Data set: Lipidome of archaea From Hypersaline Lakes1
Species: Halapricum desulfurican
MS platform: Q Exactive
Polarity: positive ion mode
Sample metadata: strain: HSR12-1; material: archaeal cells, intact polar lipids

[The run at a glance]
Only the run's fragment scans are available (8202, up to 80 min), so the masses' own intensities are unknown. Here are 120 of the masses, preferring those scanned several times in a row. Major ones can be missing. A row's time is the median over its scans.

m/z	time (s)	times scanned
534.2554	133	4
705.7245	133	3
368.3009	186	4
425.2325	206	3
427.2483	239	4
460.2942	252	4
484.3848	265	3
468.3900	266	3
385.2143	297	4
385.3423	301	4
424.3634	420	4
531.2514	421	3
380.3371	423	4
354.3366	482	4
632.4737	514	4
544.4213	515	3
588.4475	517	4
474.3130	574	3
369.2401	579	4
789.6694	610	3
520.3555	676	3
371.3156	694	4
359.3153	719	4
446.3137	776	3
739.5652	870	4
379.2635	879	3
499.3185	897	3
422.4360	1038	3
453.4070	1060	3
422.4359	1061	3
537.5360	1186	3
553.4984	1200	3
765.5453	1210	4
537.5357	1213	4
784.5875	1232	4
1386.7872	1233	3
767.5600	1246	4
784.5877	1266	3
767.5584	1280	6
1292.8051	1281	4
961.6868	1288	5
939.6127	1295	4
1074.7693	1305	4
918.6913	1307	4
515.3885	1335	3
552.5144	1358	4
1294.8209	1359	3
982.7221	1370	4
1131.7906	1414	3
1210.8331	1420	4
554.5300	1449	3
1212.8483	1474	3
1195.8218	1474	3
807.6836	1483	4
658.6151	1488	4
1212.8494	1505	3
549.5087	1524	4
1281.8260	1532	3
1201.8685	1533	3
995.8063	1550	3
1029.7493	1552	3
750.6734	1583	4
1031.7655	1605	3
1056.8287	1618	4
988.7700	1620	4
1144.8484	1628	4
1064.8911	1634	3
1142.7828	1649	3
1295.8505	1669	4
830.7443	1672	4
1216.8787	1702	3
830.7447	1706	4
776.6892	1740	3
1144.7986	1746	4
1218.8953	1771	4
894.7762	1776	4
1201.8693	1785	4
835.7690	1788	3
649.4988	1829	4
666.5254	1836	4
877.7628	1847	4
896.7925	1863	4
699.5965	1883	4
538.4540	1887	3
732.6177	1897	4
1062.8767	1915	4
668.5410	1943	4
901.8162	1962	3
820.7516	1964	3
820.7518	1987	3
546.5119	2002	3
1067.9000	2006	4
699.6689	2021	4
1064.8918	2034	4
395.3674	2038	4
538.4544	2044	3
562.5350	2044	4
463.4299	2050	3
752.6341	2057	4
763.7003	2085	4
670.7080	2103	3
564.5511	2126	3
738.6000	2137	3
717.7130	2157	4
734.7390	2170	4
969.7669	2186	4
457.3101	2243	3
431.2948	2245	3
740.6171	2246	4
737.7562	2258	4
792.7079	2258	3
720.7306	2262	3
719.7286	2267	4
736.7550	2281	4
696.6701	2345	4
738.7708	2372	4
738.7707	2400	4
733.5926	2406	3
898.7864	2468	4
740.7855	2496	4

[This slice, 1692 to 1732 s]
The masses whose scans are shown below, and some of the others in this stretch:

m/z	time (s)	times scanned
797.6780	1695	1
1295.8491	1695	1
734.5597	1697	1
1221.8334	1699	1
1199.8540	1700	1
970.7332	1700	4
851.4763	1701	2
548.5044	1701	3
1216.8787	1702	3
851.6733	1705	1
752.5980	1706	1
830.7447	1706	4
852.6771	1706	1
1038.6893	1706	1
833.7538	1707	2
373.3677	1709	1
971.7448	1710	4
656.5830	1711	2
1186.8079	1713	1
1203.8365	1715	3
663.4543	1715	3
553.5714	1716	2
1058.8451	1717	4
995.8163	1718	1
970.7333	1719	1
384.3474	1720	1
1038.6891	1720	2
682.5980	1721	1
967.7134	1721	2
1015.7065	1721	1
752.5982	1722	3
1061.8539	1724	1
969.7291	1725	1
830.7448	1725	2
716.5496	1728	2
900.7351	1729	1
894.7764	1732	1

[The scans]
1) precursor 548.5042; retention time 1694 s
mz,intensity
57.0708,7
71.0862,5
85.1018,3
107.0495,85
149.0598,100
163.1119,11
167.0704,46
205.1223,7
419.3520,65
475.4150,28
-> Likely Irganox 1076, CCCCCCCCCCCCCCCCCCOC(=O)CCc1cc(C(C)(C)C)c(O)c(C(C)(C)C)c1 or a close isomer (C35H62O3, [M+NH4]+). Class: Fatty Acyls.
Annotated peaks:
57.0708: C4H9+
71.0862: C5H11+
107.0495: C7H7O+
149.0598: C9H9O2+
163.1119: C11H15O+
167.0704: C9H11O3+
205.1223: C13H17O2+

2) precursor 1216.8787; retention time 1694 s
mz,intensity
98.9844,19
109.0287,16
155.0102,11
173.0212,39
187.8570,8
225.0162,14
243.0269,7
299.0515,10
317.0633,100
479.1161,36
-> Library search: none. No formula scored well. Fragments with one fitting formula: 109.0287 C6H5O2+.

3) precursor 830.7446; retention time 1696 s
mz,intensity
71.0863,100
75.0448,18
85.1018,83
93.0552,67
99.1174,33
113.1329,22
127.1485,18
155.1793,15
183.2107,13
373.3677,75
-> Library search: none. No formula scored well. Fragments with one fitting formula: 127.1485 C9H19+, 113.1329 C8H17+, 99.1174 C7H15+, 93.0552 C3H9O3+, 85.1018 C6H13+, 75.0448 C3H7O2+, 71.0863 C5H11+.

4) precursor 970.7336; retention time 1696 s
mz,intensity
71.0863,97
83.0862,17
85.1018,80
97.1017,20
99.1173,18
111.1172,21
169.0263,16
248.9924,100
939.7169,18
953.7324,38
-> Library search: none. No formula scored well. Fragments with one fitting formula: 111.1172 C8H15+, 99.1173 C7H15+, 97.1017 C7H13+, 85.1018 C6H13+, 83.0862 C6H11+, 71.0863 C5H11+.

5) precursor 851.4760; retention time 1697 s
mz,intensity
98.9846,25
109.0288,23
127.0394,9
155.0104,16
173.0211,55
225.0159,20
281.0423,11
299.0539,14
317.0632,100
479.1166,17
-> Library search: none. No formula scored well. Fragments with one fitting formula: 127.0394 C6H7O3+, 109.0288 C6H5O2+.

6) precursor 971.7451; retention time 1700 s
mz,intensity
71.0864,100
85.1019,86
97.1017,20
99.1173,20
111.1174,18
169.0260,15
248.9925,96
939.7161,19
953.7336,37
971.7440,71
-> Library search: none. No formula scored well. Fragments with one fitting formula: 111.1174 C8H15+, 99.1173 C7H15+, 97.1017 C7H13+, 85.1019 C6H13+, 71.0864 C5H11+.

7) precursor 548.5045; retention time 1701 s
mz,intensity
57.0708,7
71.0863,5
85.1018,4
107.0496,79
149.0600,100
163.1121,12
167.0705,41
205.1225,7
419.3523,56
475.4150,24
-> Likely Irganox 1076, CCCCCCCCCCCCCCCCCCOC(=O)CCc1cc(C(C)(C)C)c(O)c(C(C)(C)C)c1 or a close isomer (C35H62O3, [M+NH4]+). Class: Fatty Acyls.
Annotated peaks:
57.0708: C4H9+
71.0863: C5H11+
107.0496: C7H7O+
149.0600: C9H9O2+
163.1121: C11H15O+
167.0705: C9H11O3+
205.1225: C13H17O2+

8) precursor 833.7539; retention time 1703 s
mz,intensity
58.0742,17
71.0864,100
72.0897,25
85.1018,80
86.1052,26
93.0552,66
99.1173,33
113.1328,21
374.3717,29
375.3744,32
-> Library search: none. No formula scored well. Fragments with one fitting formula: 113.1328 C8H17+, 99.1173 C7H15+, 93.0552 C3H9O3+, 85.1018 C6H13+.

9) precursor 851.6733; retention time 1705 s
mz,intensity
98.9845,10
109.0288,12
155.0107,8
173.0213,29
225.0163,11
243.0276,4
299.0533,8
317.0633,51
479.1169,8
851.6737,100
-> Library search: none. No formula scored well. Fragments with one fitting formula: 109.0288 C6H5O2+.

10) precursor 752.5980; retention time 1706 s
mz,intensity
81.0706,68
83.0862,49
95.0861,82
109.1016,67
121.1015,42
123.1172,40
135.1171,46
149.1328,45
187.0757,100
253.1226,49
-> Likely formula C51H74O3 ([M+NH4]+, ion C51H78NO3+).
Annotated peaks:
81.0706: C6H9+
83.0862: C6H11+
95.0861: C7H11+
109.1016: C8H13+
121.1015: C9H13+
123.1172: C9H15+
135.1171: C10H15+
149.1328: C11H17+
187.0757: C12H11O2+
253.1226: C17H17O2+

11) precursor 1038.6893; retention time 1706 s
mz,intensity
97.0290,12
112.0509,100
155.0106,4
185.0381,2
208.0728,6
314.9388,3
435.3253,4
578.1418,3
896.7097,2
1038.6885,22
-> Tentatively CDP-2,3-bis-O-(phytanyl)-glycerol, CC(C)CCCC(C)CCCC(C)CCCC(C)CCOCC(COP(=O)(O)OP(=O)(O)OCC1OC(n2ccc(N)nc2=O)C(O)C1O)OCCC(C)CCCC(C)CCCC(C)CCCC(C)C or a related isomer (C52H101N3O13P2, [M+H]+).
Possible structures for C52H101N3O13P2 [M+H]+ (probability):
35% CDP-2,3-bis-O-(phytanyl)-glycerol, CC(C)CCCC(C)CCCC(C)CCCC(C)CCOCC(COP(=O)(O)OP(=O)(O)OCC1OC(n2ccc(N)nc2=O)C(O)C1O)OCCC(C)CCCC(C)CCCC(C)CCCC(C)C
65% something else
Annotated peaks:
97.0290: C5H5O2+
112.0509: C4H6N3O+
208.0728: C9H10N3O3+
435.3253: C23H48O5P+
1038.6885: precursor

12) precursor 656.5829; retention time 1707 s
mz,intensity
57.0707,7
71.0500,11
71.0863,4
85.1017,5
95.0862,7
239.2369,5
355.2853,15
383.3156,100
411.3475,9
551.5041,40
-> Composition C39H78NO6+; not identified further.

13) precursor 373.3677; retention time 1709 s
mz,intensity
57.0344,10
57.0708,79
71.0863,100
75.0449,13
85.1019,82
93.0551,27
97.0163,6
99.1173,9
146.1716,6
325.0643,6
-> Likely formula C23H48O3 ([M+H]+, ion C23H49O3+).
Annotated peaks:
57.0344: C3H5O+
57.0708: C4H9+
71.0863: C5H11+
75.0449: C3H7O2+
85.1019: C6H13+
93.0551: C3H9O3+
99.1173: C7H15+

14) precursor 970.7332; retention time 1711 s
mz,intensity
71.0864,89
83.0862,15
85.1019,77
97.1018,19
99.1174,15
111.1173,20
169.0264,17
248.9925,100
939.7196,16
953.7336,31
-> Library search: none. No formula scored well. Fragments with one fitting formula: 111.1173 C8H15+, 99.1174 C7H15+, 97.1018 C7H13+, 85.1019 C6H13+, 83.0862 C6H11+.

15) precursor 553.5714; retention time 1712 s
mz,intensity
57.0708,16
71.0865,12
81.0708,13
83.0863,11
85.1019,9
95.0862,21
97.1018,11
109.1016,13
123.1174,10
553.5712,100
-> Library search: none. No formula scored well. Fragments with one fitting formula: 123.1174 C9H15+, 109.1016 C8H13+, 97.1018 C7H13+, 95.0862 C7H11+, 85.1019 C6H13+, 83.0863 C6H11+.

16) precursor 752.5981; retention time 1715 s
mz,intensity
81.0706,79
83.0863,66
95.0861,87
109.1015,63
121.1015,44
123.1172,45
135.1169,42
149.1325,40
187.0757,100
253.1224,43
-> Likely formula C51H74O3 ([M+NH4]+, ion C51H78NO3+).
Annotated peaks:
81.0706: C6H9+
83.0863: C6H11+
95.0861: C7H11+
109.1015: C8H13+
121.1015: C9H13+
123.1172: C9H15+
135.1169: C10H15+
149.1325: C11H17+
187.0757: C12H11O2+

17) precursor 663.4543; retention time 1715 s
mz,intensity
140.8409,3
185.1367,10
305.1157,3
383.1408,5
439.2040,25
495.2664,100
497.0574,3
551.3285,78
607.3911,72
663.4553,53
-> [M+H]+ of C42H63O4P, probably Tris(2,4-di-tert-butylphenyl)phosphate, CC(C)(C)c1ccc(OP(=O)(Oc2ccc(C(C)(C)C)cc2C(C)(C)C)Oc2ccc(C(C)(C)C)cc2C(C)(C)C)c(C(C)(C)C)c1.

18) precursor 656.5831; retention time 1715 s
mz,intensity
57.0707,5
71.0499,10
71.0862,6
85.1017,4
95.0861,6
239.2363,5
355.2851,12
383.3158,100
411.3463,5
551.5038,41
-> Composition C39H78NO6+; not identified further.

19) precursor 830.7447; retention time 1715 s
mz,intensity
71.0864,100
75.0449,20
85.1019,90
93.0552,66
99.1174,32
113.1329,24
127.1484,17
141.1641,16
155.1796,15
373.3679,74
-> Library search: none. No formula scored well. Fragments with one fitting formula: 141.1641 C10H21+, 127.1484 C9H19+, 113.1329 C8H17+, 99.1174 C7H15+, 93.0552 C3H9O3+, 85.1019 C6H13+, 75.0449 C3H7O2+, 71.0864 C5H11+.

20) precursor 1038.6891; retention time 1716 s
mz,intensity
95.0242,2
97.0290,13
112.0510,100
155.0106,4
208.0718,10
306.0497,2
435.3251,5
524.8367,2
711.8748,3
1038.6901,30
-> Tentatively CDP-2,3-bis-O-(phytanyl)-glycerol, CC(C)CCCC(C)CCCC(C)CCCC(C)CCOCC(COP(=O)(O)OP(=O)(O)OCC1OC(n2ccc(N)nc2=O)C(O)C1O)OCCC(C)CCCC(C)CCCC(C)CCCC(C)C or a related isomer (C52H101N3O13P2, [M+H]+).
Possible structures for C52H101N3O13P2 [M+H]+ (probability):
35% CDP-2,3-bis-O-(phytanyl)-glycerol, CC(C)CCCC(C)CCCC(C)CCCC(C)CCOCC(COP(=O)(O)OP(=O)(O)OCC1OC(n2ccc(N)nc2=O)C(O)C1O)OCCC(C)CCCC(C)CCCC(C)CCCC(C)C
65% something else
Annotated peaks:
97.0290: C5H5O2+
112.0510: C4H6N3O+
208.0718: C9H10N3O3+
1038.6901: precursor

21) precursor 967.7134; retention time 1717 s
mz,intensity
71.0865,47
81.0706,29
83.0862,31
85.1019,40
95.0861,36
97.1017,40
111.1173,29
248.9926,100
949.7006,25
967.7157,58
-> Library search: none. No formula scored well. Fragments with one fitting formula: 111.1173 C8H15+, 97.1017 C7H13+, 95.0861 C7H11+, 85.1019 C6H13+, 83.0862 C6H11+, 81.0706 C6H9+.

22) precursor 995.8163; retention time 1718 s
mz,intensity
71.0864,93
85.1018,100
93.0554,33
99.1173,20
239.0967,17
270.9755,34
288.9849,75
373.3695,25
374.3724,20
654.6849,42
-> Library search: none. No formula scored well. Fragments with one fitting formula: 99.1173 C7H15+, 93.0554 C3H9O3+, 85.1018 C6H13+.

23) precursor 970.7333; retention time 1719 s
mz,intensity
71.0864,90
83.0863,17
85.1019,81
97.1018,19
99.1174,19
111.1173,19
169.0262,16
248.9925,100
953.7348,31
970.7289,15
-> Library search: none. No formula scored well. Fragments with one fitting formula: 111.1173 C8H15+, 99.1174 C7H15+, 97.1018 C7H13+, 85.1019 C6H13+, 83.0863 C6H11+.

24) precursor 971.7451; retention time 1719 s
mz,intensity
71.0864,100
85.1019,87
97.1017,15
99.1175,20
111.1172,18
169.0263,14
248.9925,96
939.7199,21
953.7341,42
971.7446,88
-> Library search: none. No formula scored well. Fragments with one fitting formula: 111.1172 C8H15+, 99.1175 C7H15+, 97.1017 C7H13+, 85.1019 C6H13+.

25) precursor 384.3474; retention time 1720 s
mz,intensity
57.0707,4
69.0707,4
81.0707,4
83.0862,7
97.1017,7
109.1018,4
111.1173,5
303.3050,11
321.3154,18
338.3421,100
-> Composition C23H46NO3+; not identified further.

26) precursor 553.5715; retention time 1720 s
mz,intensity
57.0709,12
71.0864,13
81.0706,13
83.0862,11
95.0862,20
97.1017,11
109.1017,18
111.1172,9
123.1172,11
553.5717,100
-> Best ion formula, uncertain: C40H73+. A better scan would help confirm this.
Annotated peaks:
57.0709: C4H9+
71.0864: C5H11+
81.0706: C6H9+
83.0862: C6H11+
95.0862: C7H11+
97.1017: C7H13+
109.1017: C8H13+
111.1172: C8H15+
123.1172: C9H15+
553.5717: precursor

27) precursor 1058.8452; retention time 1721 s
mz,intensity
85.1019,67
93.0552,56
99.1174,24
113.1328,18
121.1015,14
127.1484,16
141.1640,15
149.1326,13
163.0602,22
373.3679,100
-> Best ion formula, uncertain: C60H116NO13+.
Annotated peaks:
85.1019: C6H13+
93.0552: C3H9O3+
99.1174: C7H15+
113.1328: C8H17+
121.1015: C9H13+
127.1484: C9H19+
141.1640: C10H21+
149.1326: C11H17+
163.0602: C6H11O5+

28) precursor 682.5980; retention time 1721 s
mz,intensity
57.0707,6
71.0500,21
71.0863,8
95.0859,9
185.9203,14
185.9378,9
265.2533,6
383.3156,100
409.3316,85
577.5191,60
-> Composition C41H80NO6+; not identified further.

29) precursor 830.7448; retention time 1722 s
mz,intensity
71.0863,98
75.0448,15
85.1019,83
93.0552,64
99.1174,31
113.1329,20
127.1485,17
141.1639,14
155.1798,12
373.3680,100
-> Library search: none. No formula scored well. Fragments with one fitting formula: 155.1798 C11H23+, 127.1485 C9H19+, 113.1329 C8H17+, 99.1174 C7H15+, 93.0552 C3H9O3+, 85.1019 C6H13+, 75.0448 C3H7O2+, 71.0863 C5H11+.

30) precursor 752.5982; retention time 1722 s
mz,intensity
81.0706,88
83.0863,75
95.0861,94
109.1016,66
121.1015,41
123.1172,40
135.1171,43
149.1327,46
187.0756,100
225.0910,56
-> Likely formula C51H74O3 ([M+NH4]+, ion C51H78NO3+).
Annotated peaks:
81.0706: C6H9+
83.0863: C6H11+
95.0861: C7H11+
109.1016: C8H13+
121.1015: C9H13+
123.1172: C9H15+
135.1171: C10H15+
149.1327: C11H17+
187.0756: C12H11O2+

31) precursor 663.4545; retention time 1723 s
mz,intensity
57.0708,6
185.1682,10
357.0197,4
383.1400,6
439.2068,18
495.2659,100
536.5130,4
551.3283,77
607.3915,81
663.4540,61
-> [M+H]+ of C42H63O4P, probably Tris(2,4-di-tert-butylphenyl)phosphate, CC(C)(C)c1ccc(OP(=O)(Oc2ccc(C(C)(C)C)cc2C(C)(C)C)Oc2ccc(C(C)(C)C)cc2C(C)(C)C)c(C(C)(C)C)c1.

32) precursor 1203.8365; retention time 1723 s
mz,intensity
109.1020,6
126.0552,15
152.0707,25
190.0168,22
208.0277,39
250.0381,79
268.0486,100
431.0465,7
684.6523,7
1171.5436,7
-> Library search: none. No formula scored well. Fragments with one fitting formula: 126.0552 C6H8NO2+, 109.1020 C8H13+.

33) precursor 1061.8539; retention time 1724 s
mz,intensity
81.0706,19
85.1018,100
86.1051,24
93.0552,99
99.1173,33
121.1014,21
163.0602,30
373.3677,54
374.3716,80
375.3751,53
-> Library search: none. No formula scored well. Fragments with one fitting formula: 121.1014 C9H13+, 99.1173 C7H15+, 93.0552 C3H9O3+, 85.1018 C6H13+, 81.0706 C6H9+.

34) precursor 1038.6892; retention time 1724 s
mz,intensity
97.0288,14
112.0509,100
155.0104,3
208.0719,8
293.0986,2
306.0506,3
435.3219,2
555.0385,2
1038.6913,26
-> Tentatively CDP-2,3-bis-O-(phytanyl)-glycerol, CC(C)CCCC(C)CCCC(C)CCCC(C)CCOCC(COP(=O)(O)OP(=O)(O)OCC1OC(n2ccc(N)nc2=O)C(O)C1O)OCCC(C)CCCC(C)CCCC(C)CCCC(C)C or a related isomer (C52H101N3O13P2, [M+H]+).
Possible structures for C52H101N3O13P2 [M+H]+ (probability):
36% CDP-2,3-bis-O-(phytanyl)-glycerol, CC(C)CCCC(C)CCCC(C)CCCC(C)CCOCC(COP(=O)(O)OP(=O)(O)OCC1OC(n2ccc(N)nc2=O)C(O)C1O)OCCC(C)CCCC(C)CCCC(C)CCCC(C)C
64% something else
Annotated peaks:
97.0288: C5H5O2+
112.0509: C4H6N3O+
208.0719: C9H10N3O3+
1038.6913: precursor

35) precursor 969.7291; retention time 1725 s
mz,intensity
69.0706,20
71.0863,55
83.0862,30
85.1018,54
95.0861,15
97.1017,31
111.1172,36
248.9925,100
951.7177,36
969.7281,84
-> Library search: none. No formula scored well. Fragments with one fitting formula: 111.1172 C8H15+, 97.1017 C7H13+, 95.0861 C7H11+, 85.1018 C6H13+, 83.0862 C6H11+, 71.0863 C5H11+, 69.0706 C5H9+.

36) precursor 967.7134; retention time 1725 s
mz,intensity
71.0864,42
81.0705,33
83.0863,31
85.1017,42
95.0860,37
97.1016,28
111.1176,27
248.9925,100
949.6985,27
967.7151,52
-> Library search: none. No formula scored well. Fragments with one fitting formula: 111.1176 C8H15+, 97.1016 C7H13+, 95.0860 C7H11+, 85.1017 C6H13+, 83.0863 C6H11+, 81.0705 C6H9+.

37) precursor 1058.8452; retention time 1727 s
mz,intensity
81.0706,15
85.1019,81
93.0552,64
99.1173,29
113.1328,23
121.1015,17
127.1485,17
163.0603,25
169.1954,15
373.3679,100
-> Best ion formula, uncertain: C60H116NO13+.
Annotated peaks:
81.0706: C6H9+
85.1019: C6H13+
93.0552: C3H9O3+
99.1173: C7H15+
113.1328: C8H17+
121.1015: C9H13+
127.1485: C9H19+
163.0603: C6H11O5+
169.1954: C12H25+

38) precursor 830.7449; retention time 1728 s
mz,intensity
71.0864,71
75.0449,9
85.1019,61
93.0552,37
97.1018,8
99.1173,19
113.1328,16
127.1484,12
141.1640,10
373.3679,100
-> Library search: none. No formula scored well. Fragments with one fitting formula: 141.1640 C10H21+, 127.1484 C9H19+, 113.1328 C8H17+, 99.1173 C7H15+, 97.1018 C7H13+, 93.0552 C3H9O3+, 85.1019 C6H13+, 75.0449 C3H7O2+, 71.0864 C5H11+.

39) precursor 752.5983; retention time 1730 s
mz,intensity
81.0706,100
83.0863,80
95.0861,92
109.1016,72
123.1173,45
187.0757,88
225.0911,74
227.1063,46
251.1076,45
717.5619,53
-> Likely formula C51H74O3 ([M+NH4]+, ion C51H78NO3+).
Annotated peaks:
81.0706: C6H9+
83.0863: C6H11+
95.0861: C7H11+
109.1016: C8H13+
123.1173: C9H15+
187.0757: C12H11O2+
225.0911: C15H13O2+
251.1076: C17H15O2+
717.5619: C51H73O2+

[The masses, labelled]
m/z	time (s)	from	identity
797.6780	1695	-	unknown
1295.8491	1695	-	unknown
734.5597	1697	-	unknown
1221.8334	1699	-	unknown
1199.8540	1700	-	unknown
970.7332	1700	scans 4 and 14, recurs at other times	unknown (perhaps background, or a peak's tail)
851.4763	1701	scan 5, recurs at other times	unknown (perhaps background, or a peak's tail)
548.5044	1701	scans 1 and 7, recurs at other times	likely Irganox 1076 or an isomer, C35H62O3 [M+NH4]+, usually a lab contaminant (perhaps background, or a peak's tail)
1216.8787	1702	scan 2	unknown
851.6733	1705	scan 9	unknown
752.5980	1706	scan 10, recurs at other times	probably C51H74O3 [M+NH4]+ (perhaps background, or a peak's tail)
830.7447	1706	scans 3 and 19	unknown
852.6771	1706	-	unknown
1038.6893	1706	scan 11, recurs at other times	tentatively CDP-2,3-bis-O-(phytanyl)-glycerol or an isomer, C52H101N3O13P2 [M+H]+ (perhaps background, or a peak's tail)
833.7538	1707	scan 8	unknown
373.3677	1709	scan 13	probably C23H48O3 [M+H]+
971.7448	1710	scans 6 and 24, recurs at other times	unknown (perhaps background, or a peak's tail)
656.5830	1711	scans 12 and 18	probably C39H78NO6+
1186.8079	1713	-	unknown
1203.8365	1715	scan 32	unknown
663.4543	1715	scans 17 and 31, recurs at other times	likely Tris(2,4-di-tert-butylphenyl)phosphate, C42H63O4P [M+H]+, usually a lab contaminant (perhaps background, or a peak's tail)
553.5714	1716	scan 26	tentatively C40H73+
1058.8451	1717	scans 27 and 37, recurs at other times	tentatively C60H116NO13+ (perhaps background, or a peak's tail)
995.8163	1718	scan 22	unknown
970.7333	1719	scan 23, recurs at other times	unknown (perhaps background, or a peak's tail)
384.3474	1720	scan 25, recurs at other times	probably C23H46NO3+ (perhaps background, or a peak's tail)
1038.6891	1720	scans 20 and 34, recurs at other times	tentatively CDP-2,3-bis-O-(phytanyl)-glycerol or an isomer, C52H101N3O13P2 [M+H]+ (perhaps background, or a peak's tail)
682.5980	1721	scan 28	probably C41H80NO6+
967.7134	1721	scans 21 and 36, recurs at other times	unknown (perhaps background, or a peak's tail)
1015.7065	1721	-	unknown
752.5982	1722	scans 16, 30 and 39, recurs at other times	probably C51H74O3 [M+NH4]+ (perhaps background, or a peak's tail)
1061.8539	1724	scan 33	unknown
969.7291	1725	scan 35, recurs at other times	unknown (perhaps background, or a peak's tail)
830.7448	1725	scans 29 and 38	unknown
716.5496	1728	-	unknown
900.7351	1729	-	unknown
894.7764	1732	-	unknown